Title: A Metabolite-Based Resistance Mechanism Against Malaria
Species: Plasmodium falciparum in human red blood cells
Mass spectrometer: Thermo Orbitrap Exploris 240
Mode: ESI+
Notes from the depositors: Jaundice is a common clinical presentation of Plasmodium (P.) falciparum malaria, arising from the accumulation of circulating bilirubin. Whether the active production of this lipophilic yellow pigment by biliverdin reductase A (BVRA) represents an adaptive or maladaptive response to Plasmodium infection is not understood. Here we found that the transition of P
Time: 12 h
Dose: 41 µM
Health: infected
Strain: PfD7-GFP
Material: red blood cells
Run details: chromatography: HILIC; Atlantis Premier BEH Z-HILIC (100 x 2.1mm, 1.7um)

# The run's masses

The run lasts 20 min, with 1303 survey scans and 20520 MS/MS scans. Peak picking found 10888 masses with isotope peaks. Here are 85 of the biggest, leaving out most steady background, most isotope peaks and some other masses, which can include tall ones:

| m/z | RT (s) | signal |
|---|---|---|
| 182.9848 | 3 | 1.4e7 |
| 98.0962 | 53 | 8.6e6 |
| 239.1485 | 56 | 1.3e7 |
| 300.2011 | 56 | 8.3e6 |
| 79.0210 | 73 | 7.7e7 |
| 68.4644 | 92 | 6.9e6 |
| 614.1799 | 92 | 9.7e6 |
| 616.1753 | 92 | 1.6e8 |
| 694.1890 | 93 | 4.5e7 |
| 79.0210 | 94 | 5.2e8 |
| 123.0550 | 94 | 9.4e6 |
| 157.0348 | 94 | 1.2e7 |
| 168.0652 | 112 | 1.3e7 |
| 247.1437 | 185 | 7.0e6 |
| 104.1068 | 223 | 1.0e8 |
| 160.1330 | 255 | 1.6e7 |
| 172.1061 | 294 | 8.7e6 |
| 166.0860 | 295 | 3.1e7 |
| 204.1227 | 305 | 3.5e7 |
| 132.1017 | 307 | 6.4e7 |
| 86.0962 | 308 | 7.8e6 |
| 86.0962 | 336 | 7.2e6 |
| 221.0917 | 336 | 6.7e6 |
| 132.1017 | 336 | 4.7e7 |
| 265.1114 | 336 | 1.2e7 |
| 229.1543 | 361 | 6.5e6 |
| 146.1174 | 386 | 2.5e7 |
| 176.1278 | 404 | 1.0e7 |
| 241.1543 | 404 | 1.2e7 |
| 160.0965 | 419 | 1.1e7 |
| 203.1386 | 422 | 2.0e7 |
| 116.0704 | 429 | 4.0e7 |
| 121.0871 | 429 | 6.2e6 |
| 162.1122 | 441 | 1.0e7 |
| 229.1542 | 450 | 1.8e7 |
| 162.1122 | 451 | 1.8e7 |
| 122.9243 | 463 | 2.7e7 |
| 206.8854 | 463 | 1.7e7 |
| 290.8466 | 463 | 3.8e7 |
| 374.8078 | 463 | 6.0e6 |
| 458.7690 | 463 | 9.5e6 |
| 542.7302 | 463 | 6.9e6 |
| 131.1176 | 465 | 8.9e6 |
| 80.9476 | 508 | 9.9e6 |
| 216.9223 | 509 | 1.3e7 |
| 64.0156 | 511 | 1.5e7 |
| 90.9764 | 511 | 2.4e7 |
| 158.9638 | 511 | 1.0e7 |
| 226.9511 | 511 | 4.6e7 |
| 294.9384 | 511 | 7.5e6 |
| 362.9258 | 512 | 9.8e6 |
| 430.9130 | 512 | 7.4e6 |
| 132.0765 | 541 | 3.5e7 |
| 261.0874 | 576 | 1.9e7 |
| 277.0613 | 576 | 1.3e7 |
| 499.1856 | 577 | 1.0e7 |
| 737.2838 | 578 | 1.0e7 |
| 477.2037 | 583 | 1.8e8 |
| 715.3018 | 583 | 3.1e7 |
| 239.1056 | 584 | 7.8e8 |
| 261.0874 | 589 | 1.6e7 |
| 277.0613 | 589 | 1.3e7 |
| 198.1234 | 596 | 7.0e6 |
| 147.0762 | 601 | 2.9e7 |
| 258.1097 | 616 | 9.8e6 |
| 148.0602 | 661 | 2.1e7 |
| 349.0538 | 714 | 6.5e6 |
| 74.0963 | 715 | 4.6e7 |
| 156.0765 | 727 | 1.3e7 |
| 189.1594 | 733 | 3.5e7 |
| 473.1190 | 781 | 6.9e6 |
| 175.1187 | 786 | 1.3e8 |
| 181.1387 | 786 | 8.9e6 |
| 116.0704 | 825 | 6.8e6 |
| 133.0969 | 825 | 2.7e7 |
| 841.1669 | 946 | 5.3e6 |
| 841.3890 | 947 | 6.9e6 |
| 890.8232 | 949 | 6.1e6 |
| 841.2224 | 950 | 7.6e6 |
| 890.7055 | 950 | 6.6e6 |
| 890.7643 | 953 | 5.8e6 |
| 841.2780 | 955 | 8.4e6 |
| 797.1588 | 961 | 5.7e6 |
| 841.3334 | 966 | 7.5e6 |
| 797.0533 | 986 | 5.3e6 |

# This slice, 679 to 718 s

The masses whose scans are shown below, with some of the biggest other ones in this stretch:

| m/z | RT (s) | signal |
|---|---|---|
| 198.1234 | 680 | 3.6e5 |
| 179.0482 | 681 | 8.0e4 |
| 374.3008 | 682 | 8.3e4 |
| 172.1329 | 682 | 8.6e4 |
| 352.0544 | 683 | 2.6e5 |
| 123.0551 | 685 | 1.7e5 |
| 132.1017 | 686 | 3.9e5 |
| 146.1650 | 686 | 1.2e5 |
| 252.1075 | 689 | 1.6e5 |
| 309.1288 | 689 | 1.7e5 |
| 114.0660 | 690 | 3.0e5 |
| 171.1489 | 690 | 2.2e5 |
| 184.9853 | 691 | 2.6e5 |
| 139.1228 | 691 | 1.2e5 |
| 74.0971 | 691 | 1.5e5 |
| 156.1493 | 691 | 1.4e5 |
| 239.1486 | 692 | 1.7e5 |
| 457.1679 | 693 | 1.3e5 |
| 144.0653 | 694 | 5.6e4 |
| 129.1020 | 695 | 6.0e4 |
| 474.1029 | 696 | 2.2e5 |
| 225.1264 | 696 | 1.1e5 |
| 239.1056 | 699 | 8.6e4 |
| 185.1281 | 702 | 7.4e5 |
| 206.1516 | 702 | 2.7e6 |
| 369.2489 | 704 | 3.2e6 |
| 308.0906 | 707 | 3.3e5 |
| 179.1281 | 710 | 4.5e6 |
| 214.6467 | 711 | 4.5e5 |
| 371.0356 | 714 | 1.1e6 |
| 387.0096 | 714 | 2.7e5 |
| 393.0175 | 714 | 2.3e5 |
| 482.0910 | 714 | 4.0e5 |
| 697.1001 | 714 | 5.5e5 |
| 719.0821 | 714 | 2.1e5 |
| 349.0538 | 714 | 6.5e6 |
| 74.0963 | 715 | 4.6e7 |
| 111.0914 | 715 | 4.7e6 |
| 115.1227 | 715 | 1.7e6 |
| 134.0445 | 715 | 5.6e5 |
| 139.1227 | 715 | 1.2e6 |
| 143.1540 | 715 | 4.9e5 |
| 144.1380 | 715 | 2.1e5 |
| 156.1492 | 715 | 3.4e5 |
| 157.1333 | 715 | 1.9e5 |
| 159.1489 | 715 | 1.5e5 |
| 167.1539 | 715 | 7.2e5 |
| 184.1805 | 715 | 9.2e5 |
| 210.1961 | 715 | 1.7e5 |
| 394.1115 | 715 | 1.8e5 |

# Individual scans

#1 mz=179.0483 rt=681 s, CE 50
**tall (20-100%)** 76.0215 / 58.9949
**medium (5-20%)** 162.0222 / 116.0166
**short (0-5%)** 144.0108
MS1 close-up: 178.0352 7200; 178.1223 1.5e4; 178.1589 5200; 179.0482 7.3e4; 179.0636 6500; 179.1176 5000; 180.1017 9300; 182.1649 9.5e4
Neutral formula C5H10N2O3S ([M+H]+); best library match Cys-gly, SMILES NC(CS)C(O)=NCC(=O)O.
Peak assignments:
  162.0222 C5H8NO3S+ (loss of NH3)
  144.0108 C5H6NO2S+ (loss of H2O + NH3)
  116.0166 C4H6NOS+ (loss of CH5NO2)
  76.0215 C2H6NS+
  58.9949 C2H3S+

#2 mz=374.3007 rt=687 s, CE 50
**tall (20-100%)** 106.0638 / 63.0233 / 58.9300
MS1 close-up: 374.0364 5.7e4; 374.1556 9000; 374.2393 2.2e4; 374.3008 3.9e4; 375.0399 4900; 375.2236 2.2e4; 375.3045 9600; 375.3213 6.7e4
Best ion formula, uncertain: C19H40N3O4+. This scan alone may not settle the call. The spectrum may be mixed.

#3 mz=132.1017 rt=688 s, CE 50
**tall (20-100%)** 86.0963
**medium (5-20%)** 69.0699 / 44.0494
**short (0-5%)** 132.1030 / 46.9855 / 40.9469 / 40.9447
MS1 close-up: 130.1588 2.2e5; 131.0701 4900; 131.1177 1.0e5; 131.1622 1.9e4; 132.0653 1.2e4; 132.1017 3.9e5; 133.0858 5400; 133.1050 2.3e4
[M+H]+ of C6H13NO2; probably Leucine, CC(C)CC(N)C(=O)O or a near isomer. Estimated probability 0.82.
Peak assignments:
  132.1030 precursor
  86.0963 C5H12N+ (loss of CH2O2)
  69.0699 C5H9+ (loss of CH5NO2)
  44.0494 C2H6N+ (loss of C4H8O2)

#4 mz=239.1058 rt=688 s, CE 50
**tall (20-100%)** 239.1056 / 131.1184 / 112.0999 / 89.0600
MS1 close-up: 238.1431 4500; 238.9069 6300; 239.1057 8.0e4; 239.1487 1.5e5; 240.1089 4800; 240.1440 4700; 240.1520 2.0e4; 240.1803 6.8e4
[M+H]+ of C8H18N2O4S, probably 4-(2-Hydroxyethyl)-1-piperazineethanesulfonic acid, O=S(=O)(O)CCN1CCN(CCO)CC1. This scan alone may not settle the call. Estimated probability 0.89. The spectrum may be mixed.
Peak assignments:
  239.1056 precursor
  131.1184 C6H15N2O+
  89.0600 C4H9O2+
Chance of each structure for C8H18N2O4S [M+H]+:
  4-(2-Hydroxyethyl)-1-piperazineethanesulfonic acid, O=S(=O)(O)CCN1CCN(CCO)CC1, p=0.89
  something else, p=0.11

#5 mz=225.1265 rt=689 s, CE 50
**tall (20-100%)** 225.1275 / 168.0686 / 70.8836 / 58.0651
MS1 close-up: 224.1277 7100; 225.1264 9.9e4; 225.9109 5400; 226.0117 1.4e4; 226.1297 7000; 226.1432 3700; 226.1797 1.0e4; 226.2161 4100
C8H21N2O3S+; most likely C8H20N2O3S as [M+H]+. No structure assigned. Estimated probability 0.70.
Peak assignments:
  225.1275 precursor
  168.0686 C5H14NO3S+ (loss of C3H7N)
  58.0651 C3H8N+

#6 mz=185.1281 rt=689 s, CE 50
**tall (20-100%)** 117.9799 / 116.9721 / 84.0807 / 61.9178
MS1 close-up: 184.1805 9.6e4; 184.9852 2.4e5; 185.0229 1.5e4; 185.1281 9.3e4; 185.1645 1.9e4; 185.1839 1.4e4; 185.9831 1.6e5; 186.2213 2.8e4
Ion formula C9H17N2O2+; adduct and structure open. This scan alone may not settle the call. Much of the strong signal is not assigned to this ion. The spectrum may be mixed.

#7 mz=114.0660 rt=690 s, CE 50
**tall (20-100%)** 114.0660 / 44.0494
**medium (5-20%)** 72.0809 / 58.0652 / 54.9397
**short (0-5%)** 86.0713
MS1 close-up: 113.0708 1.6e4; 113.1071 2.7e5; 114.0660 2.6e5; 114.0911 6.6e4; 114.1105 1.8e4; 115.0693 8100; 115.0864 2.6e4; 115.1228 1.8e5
[M+H]+ of C4H7N3O, probably Creatinine, CN1CC(=O)NC1=N. Estimated probability 0.87.
Peak assignments:
  114.0660 precursor
  86.0713 C3H8N3+ (loss of CO)
  58.0652 C3H8N+ (loss of CN2O)
  44.0494 C2H6N+ (loss of C2H2N2O)
Chance of each structure for C4H7N3O [M+H]+:
  Creatinine, CN1CC(=O)NC1=N, p=0.87
  something else, p=0.13

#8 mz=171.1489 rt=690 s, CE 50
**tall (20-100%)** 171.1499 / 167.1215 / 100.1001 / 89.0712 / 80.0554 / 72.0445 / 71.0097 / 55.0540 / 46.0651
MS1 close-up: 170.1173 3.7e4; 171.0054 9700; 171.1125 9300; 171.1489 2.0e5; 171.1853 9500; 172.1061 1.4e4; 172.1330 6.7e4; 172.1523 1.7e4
[M+H]+ of C9H18N2O, probably 3-Cyclohexyl-1,1-dimethylurea, CN(C)C(=O)NC1CCCCC1. Estimated probability 0.89.
Peak assignments:
  171.1499 precursor
  89.0712 C3H9N2O+ (loss of C6H10)
  72.0445 C3H6NO+ (loss of C6H13N)
  55.0540 C4H7+
  46.0651 C2H8N+
Chance of each structure for C9H18N2O [M+H]+:
  3-Cyclohexyl-1,1-dimethylurea, CN(C)C(=O)NC1CCCCC1, p=0.89
  something else, p=0.11

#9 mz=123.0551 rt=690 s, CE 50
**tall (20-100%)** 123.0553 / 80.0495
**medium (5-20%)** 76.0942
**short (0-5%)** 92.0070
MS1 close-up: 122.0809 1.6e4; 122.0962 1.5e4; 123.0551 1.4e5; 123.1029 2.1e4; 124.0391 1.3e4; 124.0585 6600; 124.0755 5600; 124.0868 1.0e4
C6H7N2O+; most likely C6H6N2O as [M+H]+. No structure assigned. Estimated probability 0.85.
Peak assignments:
  123.0553 precursor
  80.0495 C5H6N+ (loss of HNCO)
Chance of each structure for C6H6N2O [M+H]+:
  Nicotinamide, NC(=O)c1cccnc1, p=0.43
  Isonicotinamide, NC(=O)c1ccncc1, p=0.09
  4H-pyrrolo[1,2-e][1,2,5]oxadiazine, C1=NOc2cccn2C1, p=0.06
  something else, p=0.42

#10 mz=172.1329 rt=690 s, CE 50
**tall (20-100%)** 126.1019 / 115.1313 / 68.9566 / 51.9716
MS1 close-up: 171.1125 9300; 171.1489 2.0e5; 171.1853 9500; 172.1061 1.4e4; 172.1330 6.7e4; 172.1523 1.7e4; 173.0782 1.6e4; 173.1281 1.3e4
Ion formula C9H18NO2+; adduct and structure open. Much of the strong signal is not assigned to this ion.

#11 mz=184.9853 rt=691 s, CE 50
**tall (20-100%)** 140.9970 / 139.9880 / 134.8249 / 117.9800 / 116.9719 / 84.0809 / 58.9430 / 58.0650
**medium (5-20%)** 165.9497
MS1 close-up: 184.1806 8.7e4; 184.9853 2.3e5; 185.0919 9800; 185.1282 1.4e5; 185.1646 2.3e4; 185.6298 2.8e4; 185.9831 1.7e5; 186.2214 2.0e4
Reads as inorganic or metal-containing ion. This scan alone may not settle the call. Estimated probability 0.78.

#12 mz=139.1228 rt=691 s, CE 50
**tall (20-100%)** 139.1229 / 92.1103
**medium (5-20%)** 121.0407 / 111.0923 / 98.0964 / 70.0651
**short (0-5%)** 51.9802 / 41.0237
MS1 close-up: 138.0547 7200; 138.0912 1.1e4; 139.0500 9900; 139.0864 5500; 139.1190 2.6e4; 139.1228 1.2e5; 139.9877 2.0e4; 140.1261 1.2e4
Ion formula C8H15N2+; adduct and structure open.

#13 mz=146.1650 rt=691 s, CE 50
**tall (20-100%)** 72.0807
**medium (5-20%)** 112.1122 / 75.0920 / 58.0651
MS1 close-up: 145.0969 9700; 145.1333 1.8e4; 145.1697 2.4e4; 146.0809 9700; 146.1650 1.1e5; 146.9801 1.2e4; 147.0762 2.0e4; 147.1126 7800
[M+H]+ of C7H19N3; probably spermidine, NCCCCNCCCN or a near isomer. Estimated probability 0.84.
Peak assignments:
  75.0920 C3H11N2+ (loss of C4H9N)
  72.0807 C4H10N+ (loss of C3H10N2)
  58.0651 C3H8N+ (loss of C4H12N2)
Chance of each structure for C7H19N3 [M+H]+:
  spermidine, NCCCCNCCCN, p=0.49
  something else, p=0.51

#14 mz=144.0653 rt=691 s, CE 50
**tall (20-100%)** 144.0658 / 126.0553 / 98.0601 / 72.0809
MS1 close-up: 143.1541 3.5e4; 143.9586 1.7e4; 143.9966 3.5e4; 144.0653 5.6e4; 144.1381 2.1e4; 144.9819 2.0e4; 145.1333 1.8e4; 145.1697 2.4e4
C6H10NO3+; most likely C6H9NO3 as [M+H]+. No structure assigned. Estimated probability 0.88. The spectrum may be mixed.
Peak assignments:
  144.0658 precursor
  126.0553 C6H8NO2+ (loss of H2O)
  98.0601 C5H8NO+ (loss of CH2O2)
  72.0809 C4H10N+ (loss of C2O3)
Chance of each structure for C6H9NO3 [M+H]+:
  Trimethadione, CN1C(=O)OC(C)(C)C1=O, p=0.23
  something else, p=0.77

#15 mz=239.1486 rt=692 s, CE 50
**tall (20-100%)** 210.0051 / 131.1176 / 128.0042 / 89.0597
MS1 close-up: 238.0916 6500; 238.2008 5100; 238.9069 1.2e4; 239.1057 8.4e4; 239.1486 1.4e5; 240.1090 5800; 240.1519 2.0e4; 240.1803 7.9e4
Best ion formula, uncertain: C10H23O6+.

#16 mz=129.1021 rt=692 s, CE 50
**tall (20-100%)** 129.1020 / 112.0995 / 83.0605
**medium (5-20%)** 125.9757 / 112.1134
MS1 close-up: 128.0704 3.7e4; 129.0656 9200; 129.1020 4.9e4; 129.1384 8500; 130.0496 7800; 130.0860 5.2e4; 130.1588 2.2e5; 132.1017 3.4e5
C6H13N2O+; most likely C6H12N2O as [M+H]+. No structure assigned. Estimated probability 0.77.
Peak assignments:
  129.1020 precursor
  83.0605 C4H7N2+ (loss of C2H6O)
Chance of each structure for C6H12N2O [M+H]+:
  N-(3,4,5,6-tetrahydro-2H-azepin-7-yl)hydroxylamine, ONC1=NCCCCC1, p=0.10
  something else, p=0.90

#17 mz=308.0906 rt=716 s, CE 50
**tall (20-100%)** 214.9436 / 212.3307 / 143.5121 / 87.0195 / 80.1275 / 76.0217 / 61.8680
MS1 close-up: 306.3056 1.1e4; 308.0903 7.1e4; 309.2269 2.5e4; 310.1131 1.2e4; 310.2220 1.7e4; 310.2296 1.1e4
Best ion formula, uncertain: C10H18N3O6S+. Much of the strong signal is not assigned to this ion.

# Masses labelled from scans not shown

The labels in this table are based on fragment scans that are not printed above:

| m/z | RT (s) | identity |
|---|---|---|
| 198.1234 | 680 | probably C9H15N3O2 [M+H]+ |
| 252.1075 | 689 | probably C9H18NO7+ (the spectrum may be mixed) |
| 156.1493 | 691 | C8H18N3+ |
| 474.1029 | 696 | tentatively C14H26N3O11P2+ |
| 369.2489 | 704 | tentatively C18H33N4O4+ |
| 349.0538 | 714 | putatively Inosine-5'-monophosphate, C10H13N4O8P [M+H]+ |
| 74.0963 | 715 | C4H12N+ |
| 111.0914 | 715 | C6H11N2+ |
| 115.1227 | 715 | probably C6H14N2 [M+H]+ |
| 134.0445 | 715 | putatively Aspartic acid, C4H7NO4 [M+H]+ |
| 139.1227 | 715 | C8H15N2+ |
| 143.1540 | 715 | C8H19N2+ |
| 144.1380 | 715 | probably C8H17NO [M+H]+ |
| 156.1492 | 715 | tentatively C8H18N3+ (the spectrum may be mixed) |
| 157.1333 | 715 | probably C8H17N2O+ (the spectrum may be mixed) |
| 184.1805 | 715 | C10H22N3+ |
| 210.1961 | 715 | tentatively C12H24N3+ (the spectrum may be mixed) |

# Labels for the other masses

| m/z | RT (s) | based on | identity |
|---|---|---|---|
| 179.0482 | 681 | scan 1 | putatively Cys-gly, C5H10N2O3S [M+H]+ |
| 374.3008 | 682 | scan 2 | tentatively C19H40N3O4+ (the spectrum may be mixed) |
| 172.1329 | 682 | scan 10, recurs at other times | probably C9H18NO2+ (the spectrum may be mixed) (perhaps background, or a peak's tail) |
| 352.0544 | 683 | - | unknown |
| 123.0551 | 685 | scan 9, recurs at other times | probably C6H6N2O [M+H]+ (perhaps background, or a peak's tail) |
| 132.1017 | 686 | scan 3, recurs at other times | likely Leucine or an isomer, C6H13NO2 [M+H]+ (perhaps background, or a peak's tail) |
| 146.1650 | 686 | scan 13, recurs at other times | likely spermidine or an isomer, C7H19N3 [M+H]+ (perhaps background, or a peak's tail) |
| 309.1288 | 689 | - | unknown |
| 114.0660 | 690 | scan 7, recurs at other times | likely Creatinine, C4H7N3O [M+H]+ (perhaps background, or a peak's tail) |
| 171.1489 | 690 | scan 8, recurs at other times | likely 3-Cyclohexyl-1,1-dimethylurea, C9H18N2O [M+H]+ (perhaps background, or a peak's tail) |
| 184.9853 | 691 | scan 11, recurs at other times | probably an inorganic or metal-containing ion (perhaps background, or a peak's tail) |
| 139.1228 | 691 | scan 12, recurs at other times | probably C8H15N2+ (perhaps background, or a peak's tail) |
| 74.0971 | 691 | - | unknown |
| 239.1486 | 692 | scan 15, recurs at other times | tentatively C10H23O6+ (perhaps background, or a peak's tail) |
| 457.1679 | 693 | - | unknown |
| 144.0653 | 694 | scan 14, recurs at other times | probably C6H9NO3 [M+H]+ (the spectrum may be mixed) (perhaps background, or a peak's tail) |
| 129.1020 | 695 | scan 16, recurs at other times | probably C6H12N2O [M+H]+ (perhaps background, or a peak's tail) |
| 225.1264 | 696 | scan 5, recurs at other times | probably C8H20N2O3S [M+H]+ (perhaps background, or a peak's tail) |
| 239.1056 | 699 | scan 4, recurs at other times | likely 4-(2-Hydroxyethyl)-1-piperazineethanesulfonic acid, C8H18N2O4S [M+H]+ (the spectrum may be mixed), usually a lab contaminant (perhaps background, or a peak's tail) |
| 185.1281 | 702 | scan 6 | probably C9H17N2O2+ (the spectrum may be mixed) |
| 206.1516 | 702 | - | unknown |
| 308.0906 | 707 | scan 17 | tentatively C10H18N3O6S+ (the spectrum may be mixed) |
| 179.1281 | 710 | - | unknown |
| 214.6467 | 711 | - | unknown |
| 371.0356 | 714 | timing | probably [M+Na]+ of the molecule that gives 349.0538 (putatively Inosine-5'-monophosphate) |
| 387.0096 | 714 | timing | probably [M+K]+ of the molecule that gives 349.0538 (putatively Inosine-5'-monophosphate) |
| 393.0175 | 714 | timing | probably [M+2Na-H]+ of the molecule that gives 349.0538 (putatively Inosine-5'-monophosphate) |
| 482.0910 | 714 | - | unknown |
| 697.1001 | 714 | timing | probably [2M+H]+ of the molecule that gives 349.0538 (putatively Inosine-5'-monophosphate) |
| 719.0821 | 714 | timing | probably [2M+Na]+ of the molecule that gives 349.0538 (putatively Inosine-5'-monophosphate) |
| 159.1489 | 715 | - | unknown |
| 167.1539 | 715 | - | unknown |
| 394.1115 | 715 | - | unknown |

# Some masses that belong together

- At 714 s, 6 masses probably come from one molecule, putatively Inosine-5'-monophosphate (C10H13N4O8P): 349.0538 [M+H]+, 371.0356 [M+Na]+, 387.0096 [M+K]+, 393.0175 [M+2Na-H]+, 697.1001 [2M+H]+ and 719.0821 [2M+Na]+.